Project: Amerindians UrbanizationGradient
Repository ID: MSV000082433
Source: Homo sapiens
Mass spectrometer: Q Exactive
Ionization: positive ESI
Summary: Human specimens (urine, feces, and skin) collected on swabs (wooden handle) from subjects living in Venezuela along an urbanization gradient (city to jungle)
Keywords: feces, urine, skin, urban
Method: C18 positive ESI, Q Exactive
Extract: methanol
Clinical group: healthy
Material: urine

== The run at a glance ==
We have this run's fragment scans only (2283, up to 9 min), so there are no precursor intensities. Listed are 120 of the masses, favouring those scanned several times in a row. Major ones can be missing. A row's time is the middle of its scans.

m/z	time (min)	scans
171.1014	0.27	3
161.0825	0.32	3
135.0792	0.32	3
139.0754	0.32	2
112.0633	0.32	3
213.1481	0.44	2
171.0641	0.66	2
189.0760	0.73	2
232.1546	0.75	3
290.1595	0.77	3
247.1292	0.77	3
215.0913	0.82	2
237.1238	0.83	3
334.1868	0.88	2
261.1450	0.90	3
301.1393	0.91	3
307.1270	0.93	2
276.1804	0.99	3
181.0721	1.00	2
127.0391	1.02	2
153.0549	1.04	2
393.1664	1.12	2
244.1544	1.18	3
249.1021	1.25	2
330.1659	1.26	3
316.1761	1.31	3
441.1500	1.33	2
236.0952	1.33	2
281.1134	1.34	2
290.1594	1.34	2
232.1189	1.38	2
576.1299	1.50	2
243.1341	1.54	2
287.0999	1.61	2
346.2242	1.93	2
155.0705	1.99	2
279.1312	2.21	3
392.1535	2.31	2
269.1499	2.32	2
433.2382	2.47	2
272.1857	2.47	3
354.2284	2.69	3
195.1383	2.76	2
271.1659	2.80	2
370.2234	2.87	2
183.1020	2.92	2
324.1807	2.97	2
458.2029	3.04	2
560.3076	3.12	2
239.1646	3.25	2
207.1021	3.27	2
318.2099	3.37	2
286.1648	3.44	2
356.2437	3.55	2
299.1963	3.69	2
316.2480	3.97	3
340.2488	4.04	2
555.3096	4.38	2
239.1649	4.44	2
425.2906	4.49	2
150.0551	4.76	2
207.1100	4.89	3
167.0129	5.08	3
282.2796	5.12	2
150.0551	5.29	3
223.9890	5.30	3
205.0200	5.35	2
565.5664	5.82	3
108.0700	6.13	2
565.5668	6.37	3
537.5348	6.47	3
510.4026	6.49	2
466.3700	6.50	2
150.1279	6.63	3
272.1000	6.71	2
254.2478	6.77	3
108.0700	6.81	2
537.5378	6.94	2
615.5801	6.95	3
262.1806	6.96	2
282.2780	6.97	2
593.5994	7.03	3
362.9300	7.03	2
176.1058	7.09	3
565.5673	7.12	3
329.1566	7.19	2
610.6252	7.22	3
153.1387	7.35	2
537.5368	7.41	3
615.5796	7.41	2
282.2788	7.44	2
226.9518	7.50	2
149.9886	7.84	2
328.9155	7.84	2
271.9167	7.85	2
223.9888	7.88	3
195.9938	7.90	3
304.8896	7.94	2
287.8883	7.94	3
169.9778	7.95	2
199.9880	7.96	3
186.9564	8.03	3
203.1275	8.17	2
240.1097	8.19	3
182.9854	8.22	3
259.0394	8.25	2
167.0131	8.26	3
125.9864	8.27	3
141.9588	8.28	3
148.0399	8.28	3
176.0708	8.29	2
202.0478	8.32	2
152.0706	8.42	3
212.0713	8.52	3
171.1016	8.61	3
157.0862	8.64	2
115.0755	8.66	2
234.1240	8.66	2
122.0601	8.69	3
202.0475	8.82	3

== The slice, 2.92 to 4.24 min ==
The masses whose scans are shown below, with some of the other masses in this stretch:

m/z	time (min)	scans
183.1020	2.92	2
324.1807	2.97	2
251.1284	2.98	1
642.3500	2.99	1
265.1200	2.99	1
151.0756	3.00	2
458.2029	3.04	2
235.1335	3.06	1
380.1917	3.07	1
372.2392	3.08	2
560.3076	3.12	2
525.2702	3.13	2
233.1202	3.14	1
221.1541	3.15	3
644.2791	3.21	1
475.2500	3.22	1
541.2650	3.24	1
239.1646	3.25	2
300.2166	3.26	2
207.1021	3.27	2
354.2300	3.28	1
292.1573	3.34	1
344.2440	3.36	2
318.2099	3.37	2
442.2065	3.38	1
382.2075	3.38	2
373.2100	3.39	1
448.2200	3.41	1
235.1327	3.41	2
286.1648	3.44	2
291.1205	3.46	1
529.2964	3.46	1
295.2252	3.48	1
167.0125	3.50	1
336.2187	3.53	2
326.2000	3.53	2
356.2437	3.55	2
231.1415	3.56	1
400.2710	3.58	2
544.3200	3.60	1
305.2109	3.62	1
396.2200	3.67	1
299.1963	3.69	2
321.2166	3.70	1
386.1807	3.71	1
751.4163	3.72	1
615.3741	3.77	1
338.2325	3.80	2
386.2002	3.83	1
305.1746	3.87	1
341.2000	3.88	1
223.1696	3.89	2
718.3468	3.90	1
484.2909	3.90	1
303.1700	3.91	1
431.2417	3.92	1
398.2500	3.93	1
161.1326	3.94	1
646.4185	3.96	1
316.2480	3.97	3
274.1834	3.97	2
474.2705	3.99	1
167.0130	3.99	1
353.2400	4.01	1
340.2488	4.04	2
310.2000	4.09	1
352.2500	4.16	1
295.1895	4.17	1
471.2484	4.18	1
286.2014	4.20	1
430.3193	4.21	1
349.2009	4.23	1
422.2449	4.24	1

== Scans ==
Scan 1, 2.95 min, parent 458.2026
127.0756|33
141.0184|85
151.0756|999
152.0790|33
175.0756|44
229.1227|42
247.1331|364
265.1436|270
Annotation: Likely formula C21H28O10 ([M+NH4]+, ion C21H32NO10+).
Peak assignments: 265.1436 = C15H21O4+ | 247.1331 = C15H19O3+ | 229.1227 = C15H17O2+ | 175.0756 = C11H11O2+ | 151.0756 = C9H11O2+ | 141.0184 = C6H5O4+
Chance of each structure for C21H28O10 [M+NH4]+: gamma-CEHC glucuronide, Cc1c(OC2OC(C(=O)O)C(O)C(O)C2O)cc2c(c1C)OC(C)(CCC(=O)O)CC2, p=0.45 | other, p=0.55

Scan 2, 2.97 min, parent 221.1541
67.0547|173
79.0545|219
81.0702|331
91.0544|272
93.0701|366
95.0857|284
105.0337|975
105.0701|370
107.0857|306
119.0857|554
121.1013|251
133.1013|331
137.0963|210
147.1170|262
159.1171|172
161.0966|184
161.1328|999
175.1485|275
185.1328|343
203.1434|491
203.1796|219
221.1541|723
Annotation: Ion formula C14H21O2+; adduct and structure open.
Peak assignments: 221.1541 = precursor | 203.1434 = C14H19O+ loss of H2O | 185.1328 = C14H17+ loss of 2 H2O | 175.1485 = C13H19+ loss of CH2O2 | 161.1328 = C12H17+ loss of C2H4O2 | 161.0966 = C11H13O+ loss of C3H8O | 159.1171 = C12H15+ loss of C2H6O2 | 147.1170 = C11H15+ loss of C3H6O2 | 137.0963 = C9H13O+ loss of C5H8O | 133.1013 = C10H13+ loss of C4H8O2 | 121.1013 = C9H13+ | 119.0857 = C9H11+ | 107.0857 = C8H11+ | 105.0701 = C8H9+ | 105.0337 = C7H5O+ | 95.0857 = C7H11+ | 93.0701 = C7H9+ | 91.0544 = C7H7+ | 81.0702 = C6H9+ | 79.0545 = C6H7+ | 67.0547 = C5H7+

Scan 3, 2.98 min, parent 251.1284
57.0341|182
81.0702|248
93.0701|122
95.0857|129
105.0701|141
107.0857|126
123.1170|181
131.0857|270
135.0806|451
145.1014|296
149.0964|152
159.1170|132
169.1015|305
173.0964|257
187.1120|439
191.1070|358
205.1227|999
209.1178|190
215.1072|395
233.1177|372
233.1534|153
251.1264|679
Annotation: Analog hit: artemisinin | CC1CCC2C(C)C(=O)OC3OC4(C)CCC1C32OO4 | [M+H-H2O]+ | delta -14.0157 | -CH2. 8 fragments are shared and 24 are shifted. That gives C14H19O4+. The formula is firmer than the structure.
Peak assignments: 251.1264 = precursor | 233.1177 = C14H17O3+ loss of H2O | 215.1072 = C14H15O2+ loss of 2 H2O | 205.1227 = C13H17O2+ loss of CH2O2 | 191.1070 = C12H15O2+ loss of C2H4O2 | 187.1120 = C13H15O+ loss of CH2O2 + H2O | 173.0964 = C12H13O+ loss of C2H6O3 | 169.1015 = C13H13+ | 159.1170 = C12H15+ loss of C2H4O4 | 149.0964 = C10H13O+ | 145.1014 = C11H13+ | 135.0806 = C9H11O+ | 131.0857 = C10H11+ | 107.0857 = C8H11+ | 105.0701 = C8H9+ | 95.0857 = C7H11+ | 93.0701 = C7H9+ | 81.0702 = C6H9+ | 57.0341 = C3H5O+

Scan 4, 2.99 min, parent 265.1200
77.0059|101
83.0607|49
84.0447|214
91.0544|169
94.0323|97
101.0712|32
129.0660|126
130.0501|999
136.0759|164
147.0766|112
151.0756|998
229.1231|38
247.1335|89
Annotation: C13H16N2O4, [M+H]+: Phenylacetylglutamine or an isomer (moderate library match). NC(=O)CCC(NC(=O)Cc1ccccc1)C(=O)O.
Peak assignments: 147.0766 = C5H11N2O3+ | 136.0759 = C8H10NO+ | 130.0501 = C5H8NO3+ | 129.0660 = C5H9N2O2+ | 101.0712 = C4H9N2O+ | 91.0544 = C7H7+ | 84.0447 = C4H6NO+ | 83.0607 = C4H7N2+

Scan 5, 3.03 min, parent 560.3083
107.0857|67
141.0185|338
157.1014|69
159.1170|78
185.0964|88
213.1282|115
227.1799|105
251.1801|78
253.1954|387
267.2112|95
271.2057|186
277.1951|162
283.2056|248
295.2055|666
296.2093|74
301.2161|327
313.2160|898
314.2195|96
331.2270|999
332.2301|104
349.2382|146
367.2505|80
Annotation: Likely formula C27H42O11 ([M+NH4]+, ion C27H46NO11+).
Peak assignments: 349.2382 = C21H33O4+ | 331.2270 = C21H31O3+ | 301.2161 = C20H29O2+ | 295.2055 = C21H27O+ | 283.2056 = C20H27O+ | 277.1951 = C21H25+ | 271.2057 = C19H27O+ | 267.2112 = C20H27+ | 253.1954 = C19H25+ | 251.1801 = C19H23+ | 227.1799 = C17H23+ | 213.1282 = C15H17O+ | 185.0964 = C13H13O+ | 159.1170 = C12H15+ | 157.1014 = C12H13+ | 141.0185 = C6H5O4+ | 107.0857 = C8H11+
Chance of each structure for C27H42O11 [M+NH4]+: CC12CCC(OC3OC(C(=O)O)C(O)C(O)C3O)CC1CCC1C2C(O)CC2(C)C1CCC2(O)C(=O)CO, p=0.12 | Cortolone-3-glucuronide, CC12CC(OC3OC(C(=O)O)C(O)C(O)C3O)CCC1CCC1C2C(=O)CC2(C)C1CCC2(O)C(O)CO, p=0.09 | other, p=0.79

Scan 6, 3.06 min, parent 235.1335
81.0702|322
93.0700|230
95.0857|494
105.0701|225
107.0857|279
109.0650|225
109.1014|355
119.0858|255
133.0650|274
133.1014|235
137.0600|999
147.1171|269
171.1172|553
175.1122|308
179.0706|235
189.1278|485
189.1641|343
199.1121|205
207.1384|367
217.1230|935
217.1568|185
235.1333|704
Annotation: Ion formula C14H19O3+; adduct and structure open.
Peak assignments: 235.1333 = precursor | 217.1230 = C14H17O2+ loss of H2O | 207.1384 = C13H19O2+ loss of CO | 199.1121 = C14H15O+ loss of 2 H2O | 189.1278 = C13H17O+ loss of CH2O2 | 179.0706 = C10H11O3+ loss of C4H8 | 175.1122 = C12H15O+ loss of C2H4O2 | 171.1172 = C13H15+ loss of CH2O2 + H2O | 147.1171 = C11H15+ loss of C3H4O3 | 137.0600 = C8H9O2+ loss of C6H10O | 133.1014 = C10H13+ | 133.0650 = C9H9O+ | 119.0858 = C9H11+ | 109.1014 = C8H13+ | 109.0650 = C7H9O+ | 107.0857 = C8H11+ | 105.0701 = C8H9+ | 95.0857 = C7H11+ | 93.0700 = C7H9+ | 81.0702 = C6H9+

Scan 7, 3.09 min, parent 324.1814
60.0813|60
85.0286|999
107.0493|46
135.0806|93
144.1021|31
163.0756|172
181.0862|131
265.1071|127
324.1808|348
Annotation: Ion formula C17H26NO5+; adduct and structure open.
Peak assignments: 324.1808 = precursor | 265.1071 = C14H17O5+ loss of C3H9N | 181.0862 = C10H13O3+ | 163.0756 = C10H11O2+ | 135.0806 = C9H11O+ | 107.0493 = C7H7O+ | 85.0286 = C4H5O2+ | 60.0813 = C3H10N+

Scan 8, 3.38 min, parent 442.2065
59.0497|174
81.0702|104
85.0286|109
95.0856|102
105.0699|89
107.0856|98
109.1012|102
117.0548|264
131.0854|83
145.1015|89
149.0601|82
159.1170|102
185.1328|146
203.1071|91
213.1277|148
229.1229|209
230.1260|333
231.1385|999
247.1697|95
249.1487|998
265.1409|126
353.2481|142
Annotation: Likely formula C21H28O9 ([M+NH4]+, ion C21H32NO9+).
Peak assignments: 249.1487 = C15H21O3+ | 247.1697 = C16H23O2+ | 231.1385 = C15H19O2+ | 229.1229 = C15H17O2+ | 213.1277 = C15H17O+ | 203.1071 = C13H15O2+ | 185.1328 = C14H17+ | 159.1170 = C12H15+ | 149.0601 = C9H9O2+ | 145.1015 = C11H13+ | 131.0854 = C10H11+ | 117.0548 = C5H9O3+ | 109.1012 = C8H13+ | 107.0856 = C8H11+ | 105.0699 = C8H9+ | 95.0856 = C7H11+ | 85.0286 = C4H5O2+ | 81.0702 = C6H9+ | 59.0497 = C3H7O+

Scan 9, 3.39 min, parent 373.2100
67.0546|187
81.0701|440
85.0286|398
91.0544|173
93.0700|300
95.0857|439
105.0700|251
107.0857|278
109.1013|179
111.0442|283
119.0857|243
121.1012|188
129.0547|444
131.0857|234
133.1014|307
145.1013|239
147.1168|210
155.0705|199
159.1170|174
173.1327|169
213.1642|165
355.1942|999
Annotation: Small ions: 173.1327 C13H17+, 159.1170 C12H15+, 155.0705 C8H11O3+, 147.1168 C11H15+, 145.1013 C11H13+, 133.1014 C10H13+, 131.0857 C10H11+, 129.0547 C6H9O3+, 121.1012 C9H13+, 119.0857 C9H11+, 111.0442 C6H7O2+, 109.1013 C8H13+, 107.0857 C8H11+, 105.0700 C8H9+, 95.0857 C7H11+, 93.0700 C7H9+, 91.0544 C7H7+, 85.0286 C4H5O2+, 81.0701 C6H9+, 67.0546 C5H7+. Commonly read as 91.0544 (benzyl or tropylium), though other structures fit.

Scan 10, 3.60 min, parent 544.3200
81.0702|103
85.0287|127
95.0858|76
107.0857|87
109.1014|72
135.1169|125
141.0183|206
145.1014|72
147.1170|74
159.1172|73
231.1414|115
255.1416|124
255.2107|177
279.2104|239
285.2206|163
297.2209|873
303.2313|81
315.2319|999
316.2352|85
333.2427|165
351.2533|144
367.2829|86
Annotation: Candidate ion formulas, none certain: C30H46N3O4S+, score 0.12. Small ions: 159.1172 C12H15+, 147.1170 C11H15+, 145.1014 C11H13+, 135.1169 C10H15+, 109.1014 C8H13+, 107.0857 C8H11+, 95.0858 C7H11+, 85.0287 C4H5O2+, 81.0702 C6H9+.

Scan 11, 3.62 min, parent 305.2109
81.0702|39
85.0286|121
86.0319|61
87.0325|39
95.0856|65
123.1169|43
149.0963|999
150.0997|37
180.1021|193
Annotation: Level 3: related to the [M+H]+ ion of 5'-Carboxy-alpha-chromanol, Cc1c(C)c2c(c(C)c1O)CCC(C)(CCCC(C)C(=O)O)O2, with -O (-15.9949 Da). (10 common, 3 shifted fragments) So [M+H]+ of C19H28O3. The link is tentative.
Peak assignments: 149.0963 = C10H13O+ | 123.1169 = C9H15+ | 95.0856 = C7H11+ | 81.0702 = C6H9+

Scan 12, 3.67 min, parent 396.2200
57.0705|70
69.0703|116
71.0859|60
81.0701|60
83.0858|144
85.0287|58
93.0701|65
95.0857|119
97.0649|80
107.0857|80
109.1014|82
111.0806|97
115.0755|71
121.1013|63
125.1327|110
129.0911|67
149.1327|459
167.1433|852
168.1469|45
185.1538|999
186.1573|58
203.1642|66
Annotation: Candidate ion formulas, none certain: C21H34NO4S+, score 0.84. The first would be C21H33NO4S as [M+H]+. Under C21H34NO4S+: assigned product ions: 203.1642 C11H23O3+, 185.1538 C11H21O2+, 167.1433 C11H19O+, 149.1327 C11H17+, 129.0911 C7H13O2+, 125.1327 C9H17+, 121.1013 C9H13+, 115.0755 C6H11O2+, 111.0806 C7H11O+, 109.1014 C8H13+, 107.0857 C8H11+, 97.0649 C6H9O+, 95.0857 C7H11+, 93.0701 C7H9+, 85.0287 C4H5O2+, 83.0858 C6H11+, 81.0701 C6H9+, 71.0859 C5H11+, 69.0703 C5H9+, 57.0705 C4H9+.

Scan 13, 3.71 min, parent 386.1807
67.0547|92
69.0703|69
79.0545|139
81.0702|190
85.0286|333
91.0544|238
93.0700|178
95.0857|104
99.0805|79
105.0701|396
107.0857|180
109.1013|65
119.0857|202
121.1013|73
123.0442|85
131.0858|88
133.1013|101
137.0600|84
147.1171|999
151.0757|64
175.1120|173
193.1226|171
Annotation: Likely formula C18H24O8 ([M+NH4]+, ion C18H28NO8+). Class: Organooxygen compounds.
Peak assignments: 193.1226 = C12H17O2+ | 175.1120 = C12H15O+ | 151.0757 = C9H11O2+ | 147.1171 = C11H15+ | 137.0600 = C8H9O2+ | 133.1013 = C10H13+ | 131.0858 = C10H11+ | 123.0442 = C7H7O2+ | 121.1013 = C9H13+ | 119.0857 = C9H11+ | 109.1013 = C8H13+ | 107.0857 = C8H11+ | 105.0701 = C8H9+ | 99.0805 = C6H11O+ | 95.0857 = C7H11+ | 93.0700 = C7H9+ | 91.0544 = C7H7+ | 85.0286 = C4H5O2+ | 81.0702 = C6H9+ | 79.0545 = C6H7+ | 69.0703 = C5H9+ | 67.0547 = C5H7+

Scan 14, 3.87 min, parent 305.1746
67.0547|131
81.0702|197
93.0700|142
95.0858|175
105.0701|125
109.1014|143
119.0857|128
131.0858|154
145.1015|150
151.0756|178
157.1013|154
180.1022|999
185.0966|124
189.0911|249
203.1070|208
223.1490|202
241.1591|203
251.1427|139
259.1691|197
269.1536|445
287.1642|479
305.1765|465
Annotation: Ion formula C18H25O4+; adduct and structure open.
Peak assignments: 305.1765 = precursor | 287.1642 = C18H23O3+ loss of H2O | 269.1536 = C18H21O2+ loss of 2 H2O | 259.1691 = C17H23O2+ loss of CH2O2 | 251.1427 = C18H19O+ loss of 3 H2O | 241.1591 = C17H21O+ loss of CH2O2 + H2O | 223.1490 = C17H19+ | 203.1070 = C13H15O2+ | 189.0911 = C12H13O2+ | 185.0966 = C13H13O+ | 157.1013 = C12H13+ | 151.0756 = C9H11O2+ | 145.1015 = C11H13+ | 131.0858 = C10H11+ | 119.0857 = C9H11+ | 109.1014 = C8H13+ | 105.0701 = C8H9+ | 95.0858 = C7H11+ | 93.0700 = C7H9+ | 81.0702 = C6H9+ | 67.0547 = C5H7+

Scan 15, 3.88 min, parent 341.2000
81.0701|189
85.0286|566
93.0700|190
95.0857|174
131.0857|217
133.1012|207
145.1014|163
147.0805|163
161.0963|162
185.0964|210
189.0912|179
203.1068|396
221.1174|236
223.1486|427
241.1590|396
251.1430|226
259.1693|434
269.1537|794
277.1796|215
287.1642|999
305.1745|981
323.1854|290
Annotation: Small ions: 145.1014 C11H13+, 133.1012 C10H13+, 131.0857 C10H11+, 95.0857 C7H11+, 93.0700 C7H9+, 85.0286 C4H5O2+, 81.0701 C6H9+.

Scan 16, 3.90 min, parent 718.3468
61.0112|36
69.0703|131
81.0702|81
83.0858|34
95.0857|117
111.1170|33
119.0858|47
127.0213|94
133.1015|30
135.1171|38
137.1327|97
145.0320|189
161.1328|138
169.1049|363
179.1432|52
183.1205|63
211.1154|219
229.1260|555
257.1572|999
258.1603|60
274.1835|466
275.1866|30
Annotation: Candidate ion formulas, none certain: C34H56NO13S+, score 0.59. Under C34H56NO13S+: assigned product ions: 274.1835 C14H28NO2S+, 257.1572 C14H25O2S+, 229.1260 C12H21O2S+, 211.1154 C12H19OS+, 183.1205 C11H19S+, 179.1432 C12H19O+, 169.1049 C10H17S+, 161.1328 C12H17+, 145.0320 C6H9O2S+, 137.1327 C10H17+, 127.0213 C6H7OS+, 119.0858 C9H11+, 95.0857 C7H11+, 81.0702 C6H9+, 69.0703 C5H9+.

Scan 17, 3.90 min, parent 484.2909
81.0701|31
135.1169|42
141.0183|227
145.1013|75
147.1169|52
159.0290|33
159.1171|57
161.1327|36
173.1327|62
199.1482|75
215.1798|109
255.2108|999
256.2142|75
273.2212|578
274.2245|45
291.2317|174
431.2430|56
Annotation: Likely Androsterone glucuronide, CC12CCC3C(CCC4CC(OC5OC(C(=O)O)C(O)C(O)C5O)CCC43C)C1CCC2=O or a close isomer (C25H38O8, [M+NH4]+).
Peak assignments: 431.2430 = C25H35O6+ loss of 2 H2O + NH3 | 291.2317 = C19H31O2+ | 273.2212 = C19H29O+ | 255.2108 = C19H27+ | 215.1798 = C16H23+ | 199.1482 = C15H19+ | 173.1327 = C13H17+ | 159.1171 = C12H15+ | 147.1169 = C11H15+ | 145.1013 = C11H13+ | 141.0183 = C6H5O4+ | 135.1169 = C10H15+

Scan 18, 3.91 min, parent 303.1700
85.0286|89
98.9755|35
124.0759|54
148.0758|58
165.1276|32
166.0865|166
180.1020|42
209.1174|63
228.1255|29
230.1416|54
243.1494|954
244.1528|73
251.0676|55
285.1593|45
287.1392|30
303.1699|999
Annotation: Tentatively CCC1=C(C)C(=O)NC1=Cc1[nH]c(C)c(CCC(=O)O)c1C or a related isomer (C17H22N2O3, [M+H]+). Class: Tetrapyrroles and derivatives.
Peak assignments: 303.1699 = precursor | 285.1593 = C17H21N2O2+ loss of H2O | 243.1494 = C15H19N2O+ loss of C2H4O2 | 209.1174 = C12H17O3+ loss of C5H6N2 | 180.1020 = C10H14NO2+ | 166.0865 = C9H12NO2+ | 148.0758 = C9H10NO+ | 124.0759 = C7H10NO+ | 85.0286 = C4H5O2+
Chance of each structure for C17H22N2O3 [M+H]+: CCC1=C(C)C(=O)NC1=Cc1[nH]c(C)c(CCC(=O)O)c1C, p=0.29 | CCC1=C(CC)C(=Cc2[nH]cc(CCC(=O)O)c2C)NC1=O, p=0.05 | CCC1=C(C)C(=O)NC1=Cc1cc(C)c(CCCC(=O)O)[nH]1, p=0.04 | other, p=0.62

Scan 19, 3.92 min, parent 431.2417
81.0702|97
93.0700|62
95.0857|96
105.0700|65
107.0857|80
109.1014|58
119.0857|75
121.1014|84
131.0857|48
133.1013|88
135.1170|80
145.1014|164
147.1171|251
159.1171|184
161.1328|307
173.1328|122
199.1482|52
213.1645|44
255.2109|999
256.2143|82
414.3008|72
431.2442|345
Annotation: Appears at about the same time as scan 17, and together they fit one molecule, C25H38O8, as [M+NH4]+ there and [M+H-2H2O]+ here. Likely Androsterone glucuronide, CC12CCC3C(CCC4CC(OC5OC(C(=O)O)C(O)C(O)C5O)CCC43C)C1CCC2=O or a close isomer (C25H38O8, [M+H-2H2O]+). Class: Steroids and steroid derivatives.
Peak assignments: 431.2442 = precursor | 255.2109 = C19H27+ | 213.1645 = C16H21+ | 199.1482 = C15H19+ | 173.1328 = C13H17+ | 161.1328 = C12H17+ | 159.1171 = C12H15+ | 147.1171 = C11H15+ | 145.1014 = C11H13+ | 135.1170 = C10H15+ | 133.1013 = C10H13+ | 131.0857 = C10H11+ | 121.1014 = C9H13+ | 119.0857 = C9H11+ | 109.1014 = C8H13+ | 107.0857 = C8H11+ | 105.0700 = C8H9+ | 95.0857 = C7H11+ | 93.0700 = C7H9+ | 81.0702 = C6H9+

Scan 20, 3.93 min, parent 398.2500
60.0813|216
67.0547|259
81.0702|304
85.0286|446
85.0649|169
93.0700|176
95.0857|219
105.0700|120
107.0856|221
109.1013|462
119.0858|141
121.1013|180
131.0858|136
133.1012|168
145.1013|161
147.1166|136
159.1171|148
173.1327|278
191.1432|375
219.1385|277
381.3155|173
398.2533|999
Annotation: Small ions: 173.1327 C13H17+, 159.1171 C12H15+, 147.1166 C11H15+, 145.1013 C11H13+, 133.1012 C10H13+, 131.0858 C10H11+, 121.1013 C9H13+, 119.0858 C9H11+, 109.1013 C8H13+, 107.0856 C8H11+, 105.0700 C8H9+, 95.0857 C7H11+, 93.0700 C7H9+, 85.0649 C5H9O+, 85.0286 C4H5O2+, 81.0702 C6H9+, 67.0547 C5H7+, 60.0813 C3H10N+. Commonly read as 85.0286 (the acylcarnitine marker), though other structures fit.

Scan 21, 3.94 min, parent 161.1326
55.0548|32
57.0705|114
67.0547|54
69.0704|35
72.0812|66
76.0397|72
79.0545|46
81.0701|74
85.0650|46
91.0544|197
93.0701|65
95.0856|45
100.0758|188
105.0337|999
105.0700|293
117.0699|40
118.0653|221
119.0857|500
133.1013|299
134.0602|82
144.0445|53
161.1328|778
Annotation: Ion formula probably C12H17+.

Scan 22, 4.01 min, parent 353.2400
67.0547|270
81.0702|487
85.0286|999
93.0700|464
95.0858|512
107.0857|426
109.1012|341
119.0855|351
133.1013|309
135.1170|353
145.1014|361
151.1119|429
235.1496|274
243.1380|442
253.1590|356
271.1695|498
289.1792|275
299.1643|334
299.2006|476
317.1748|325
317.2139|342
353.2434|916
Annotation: Small ions: 151.1119 C10H15O+, 145.1014 C11H13+, 135.1170 C10H15+, 133.1013 C10H13+, 119.0855 C9H11+, 109.1012 C8H13+, 107.0857 C8H11+, 95.0858 C7H11+, 93.0700 C7H9+, 85.0286 C4H5O2+, 81.0702 C6H9+, 67.0547 C5H7+.

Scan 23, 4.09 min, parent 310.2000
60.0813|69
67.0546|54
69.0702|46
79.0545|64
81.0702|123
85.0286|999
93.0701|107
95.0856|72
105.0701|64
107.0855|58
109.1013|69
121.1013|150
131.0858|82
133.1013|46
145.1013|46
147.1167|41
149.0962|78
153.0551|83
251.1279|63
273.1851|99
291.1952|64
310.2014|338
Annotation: Level 3: CAR 10:3 | C17H27NO4 | [M+H]+.
Peak assignments: 310.2014 = precursor | 251.1279 = C14H19O4+ loss of C3H9N | 153.0551 = C8H9O3+ | 149.0962 = C10H13O+ | 147.1167 = C11H15+ | 145.1013 = C11H13+ | 133.1013 = C10H13+ | 131.0858 = C10H11+ | 121.1013 = C9H13+ | 109.1013 = C8H13+ | 107.0855 = C8H11+ | 105.0701 = C8H9+ | 95.0856 = C7H11+ | 93.0701 = C7H9+ | 85.0286 = C4H5O2+ | 81.0702 = C6H9+ | 79.0545 = C6H7+ | 69.0702 = C5H9+ | 67.0546 = C5H7+ | 60.0813 = C3H10N+

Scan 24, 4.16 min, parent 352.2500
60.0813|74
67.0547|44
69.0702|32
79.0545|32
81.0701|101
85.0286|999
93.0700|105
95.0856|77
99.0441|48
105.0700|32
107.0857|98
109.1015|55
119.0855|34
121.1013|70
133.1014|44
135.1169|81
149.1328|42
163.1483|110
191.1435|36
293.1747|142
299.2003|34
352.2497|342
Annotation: Level 3: CAR 13:3 | C20H33NO4 | [M+H]+.
Peak assignments: 352.2497 = precursor | 293.1747 = C17H25O4+ loss of C3H9N | 163.1483 = C12H19+ | 149.1328 = C11H17+ | 135.1169 = C10H15+ | 133.1014 = C10H13+ | 121.1013 = C9H13+ | 109.1015 = C8H13+ | 107.0857 = C8H11+ | 99.0441 = C5H7O2+ | 95.0856 = C7H11+ | 93.0700 = C7H9+ | 85.0286 = C4H5O2+ | 81.0701 = C6H9+ | 67.0547 = C5H7+ | 60.0813 = C3H10N+

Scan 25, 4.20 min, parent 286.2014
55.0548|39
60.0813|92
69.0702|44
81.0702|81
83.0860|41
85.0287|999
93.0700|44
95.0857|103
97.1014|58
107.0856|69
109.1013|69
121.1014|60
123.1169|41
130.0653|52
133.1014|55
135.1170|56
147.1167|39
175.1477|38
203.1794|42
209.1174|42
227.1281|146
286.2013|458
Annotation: acylcarnitine; CAR 8:1; C15H27NO4; [M+H]+.
Peak assignments: 286.2013 = precursor | 227.1281 = C12H19O4+ loss of C3H9N | 209.1174 = C12H17O3+ | 135.1170 = C10H15+ | 133.1014 = C10H13+ | 130.0653 = C9H8N+ | 123.1169 = C9H15+ | 121.1014 = C9H13+ | 109.1013 = C8H13+ | 107.0856 = C8H11+ | 97.1014 = C7H13+ | 95.0857 = C7H11+ | 93.0700 = C7H9+ | 85.0287 = C4H5O2+ | 83.0860 = C6H11+ | 81.0702 = C6H9+ | 69.0702 = C5H9+ | 60.0813 = C3H10N+

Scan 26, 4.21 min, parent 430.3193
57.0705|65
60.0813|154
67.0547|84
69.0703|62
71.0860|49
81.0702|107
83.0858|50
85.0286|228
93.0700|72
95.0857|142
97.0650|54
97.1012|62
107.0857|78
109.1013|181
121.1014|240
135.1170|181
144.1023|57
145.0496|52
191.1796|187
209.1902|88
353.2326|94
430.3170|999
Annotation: Likely formula C23H43NO6 ([M+H]+, ion C23H44NO6+). Class: Fatty Acyls.
Peak assignments: 430.3170 = precursor | 353.2326 = C20H33O5+ | 209.1902 = C14H25O+ | 191.1796 = C14H23+ | 145.0496 = C6H9O4+ | 144.1023 = C7H14NO2+ | 135.1170 = C10H15+ | 121.1014 = C9H13+ | 109.1013 = C8H13+ | 107.0857 = C8H11+ | 97.1012 = C7H13+ | 97.0650 = C6H9O+ | 95.0857 = C7H11+ | 93.0700 = C7H9+ | 85.0286 = C4H5O2+ | 83.0858 = C6H11+ | 81.0702 = C6H9+ | 71.0860 = C5H11+ | 69.0703 = C5H9+ | 67.0547 = C5H7+ | 60.0813 = C3H10N+ | 57.0705 = C4H9+

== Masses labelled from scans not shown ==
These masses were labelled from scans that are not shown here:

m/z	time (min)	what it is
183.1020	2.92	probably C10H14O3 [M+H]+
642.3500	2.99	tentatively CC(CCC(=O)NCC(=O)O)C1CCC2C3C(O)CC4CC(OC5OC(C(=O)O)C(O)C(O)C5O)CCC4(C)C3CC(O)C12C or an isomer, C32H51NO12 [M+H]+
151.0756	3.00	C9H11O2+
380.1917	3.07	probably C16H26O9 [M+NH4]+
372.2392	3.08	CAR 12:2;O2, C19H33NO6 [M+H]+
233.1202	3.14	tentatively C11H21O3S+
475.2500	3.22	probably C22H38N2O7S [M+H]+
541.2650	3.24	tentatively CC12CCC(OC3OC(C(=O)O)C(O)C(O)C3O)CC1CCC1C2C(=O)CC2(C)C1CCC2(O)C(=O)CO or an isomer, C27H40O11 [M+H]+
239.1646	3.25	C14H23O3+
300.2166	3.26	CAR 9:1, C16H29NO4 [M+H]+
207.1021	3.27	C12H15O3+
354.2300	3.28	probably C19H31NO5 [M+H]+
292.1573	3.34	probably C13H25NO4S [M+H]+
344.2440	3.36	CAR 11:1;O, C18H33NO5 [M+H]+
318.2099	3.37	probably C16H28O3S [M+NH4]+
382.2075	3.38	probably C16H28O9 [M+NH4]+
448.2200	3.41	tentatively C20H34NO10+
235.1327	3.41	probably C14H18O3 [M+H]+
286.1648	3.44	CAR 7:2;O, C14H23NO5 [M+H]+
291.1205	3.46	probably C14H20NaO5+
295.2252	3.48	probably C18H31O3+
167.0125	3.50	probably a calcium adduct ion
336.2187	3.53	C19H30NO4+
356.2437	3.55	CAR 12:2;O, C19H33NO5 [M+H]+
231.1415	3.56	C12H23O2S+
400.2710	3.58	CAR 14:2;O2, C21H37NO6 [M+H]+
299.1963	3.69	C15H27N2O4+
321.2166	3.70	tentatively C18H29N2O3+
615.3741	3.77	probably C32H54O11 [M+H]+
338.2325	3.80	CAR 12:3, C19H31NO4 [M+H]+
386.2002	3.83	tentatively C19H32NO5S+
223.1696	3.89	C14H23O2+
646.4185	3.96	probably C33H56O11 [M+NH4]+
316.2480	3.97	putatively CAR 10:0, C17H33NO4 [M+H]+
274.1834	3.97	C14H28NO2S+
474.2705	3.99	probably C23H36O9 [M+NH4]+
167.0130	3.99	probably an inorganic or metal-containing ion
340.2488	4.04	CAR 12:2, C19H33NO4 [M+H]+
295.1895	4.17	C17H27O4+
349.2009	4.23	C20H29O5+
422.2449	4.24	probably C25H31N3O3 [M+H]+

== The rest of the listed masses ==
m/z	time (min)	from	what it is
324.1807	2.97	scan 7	C17H26NO5+
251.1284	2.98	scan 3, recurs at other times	C14H19O4+ (perhaps background, or a peak's tail)
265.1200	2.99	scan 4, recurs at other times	tentatively Phenylacetylglutamine or an isomer, C13H16N2O4 [M+H]+ (perhaps background, or a peak's tail)
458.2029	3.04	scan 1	probably C21H28O10 [M+NH4]+
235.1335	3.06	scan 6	C14H19O3+
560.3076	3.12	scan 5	probably C27H42O11 [M+NH4]+
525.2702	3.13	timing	probably [M+H-H2O]+ of the molecule that gives 560.3076 (C27H42O11)
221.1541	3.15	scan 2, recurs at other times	C14H21O2+ (perhaps background, or a peak's tail)
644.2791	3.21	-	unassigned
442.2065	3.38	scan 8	probably C21H28O9 [M+NH4]+
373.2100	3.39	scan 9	unassigned
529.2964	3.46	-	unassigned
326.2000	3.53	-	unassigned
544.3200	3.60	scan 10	unassigned
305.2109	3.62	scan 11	probably C19H28O3 [M+H]+
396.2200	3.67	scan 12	unassigned
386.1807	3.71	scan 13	probably C18H24O8 [M+NH4]+
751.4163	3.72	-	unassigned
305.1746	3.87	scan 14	C18H25O4+
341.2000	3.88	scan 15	unassigned
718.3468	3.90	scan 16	unassigned
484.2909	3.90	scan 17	likely Androsterone glucuronide or an isomer, C25H38O8 [M+NH4]+
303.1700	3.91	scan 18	tentatively CCC1=C(C)C(=O)NC1=Cc1[nH]c(C)c(CCC(=O)O)c1C or an isomer, C17H22N2O3 [M+H]+
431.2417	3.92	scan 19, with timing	probably [M+H-2H2O]+ of the molecule that gives 484.2909 (likely Androsterone glucuronide or an isomer)
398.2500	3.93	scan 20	unassigned
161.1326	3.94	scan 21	tentatively C12H17+
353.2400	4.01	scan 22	unassigned
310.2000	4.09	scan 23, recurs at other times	CAR 10:3, C17H27NO4 [M+H]+ (perhaps background, or a peak's tail)
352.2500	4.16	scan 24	CAR 13:3, C20H33NO4 [M+H]+
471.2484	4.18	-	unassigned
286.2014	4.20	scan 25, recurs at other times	CAR 8:1, C15H27NO4 [M+H]+ (perhaps background, or a peak's tail)
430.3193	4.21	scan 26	probably C23H43NO6 [M+H]+

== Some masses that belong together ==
- At 3.12 min, 2 masses probably come from one molecule, C27H42O11: 560.3076 [M+NH4]+ and 525.2702 [M+H-H2O]+.
- At 3.90 min, 2 masses probably come from one molecule, likely Androsterone glucuronide or an isomer (C25H38O8): 484.2909 [M+NH4]+ and 431.2417 [M+H-2H2O]+.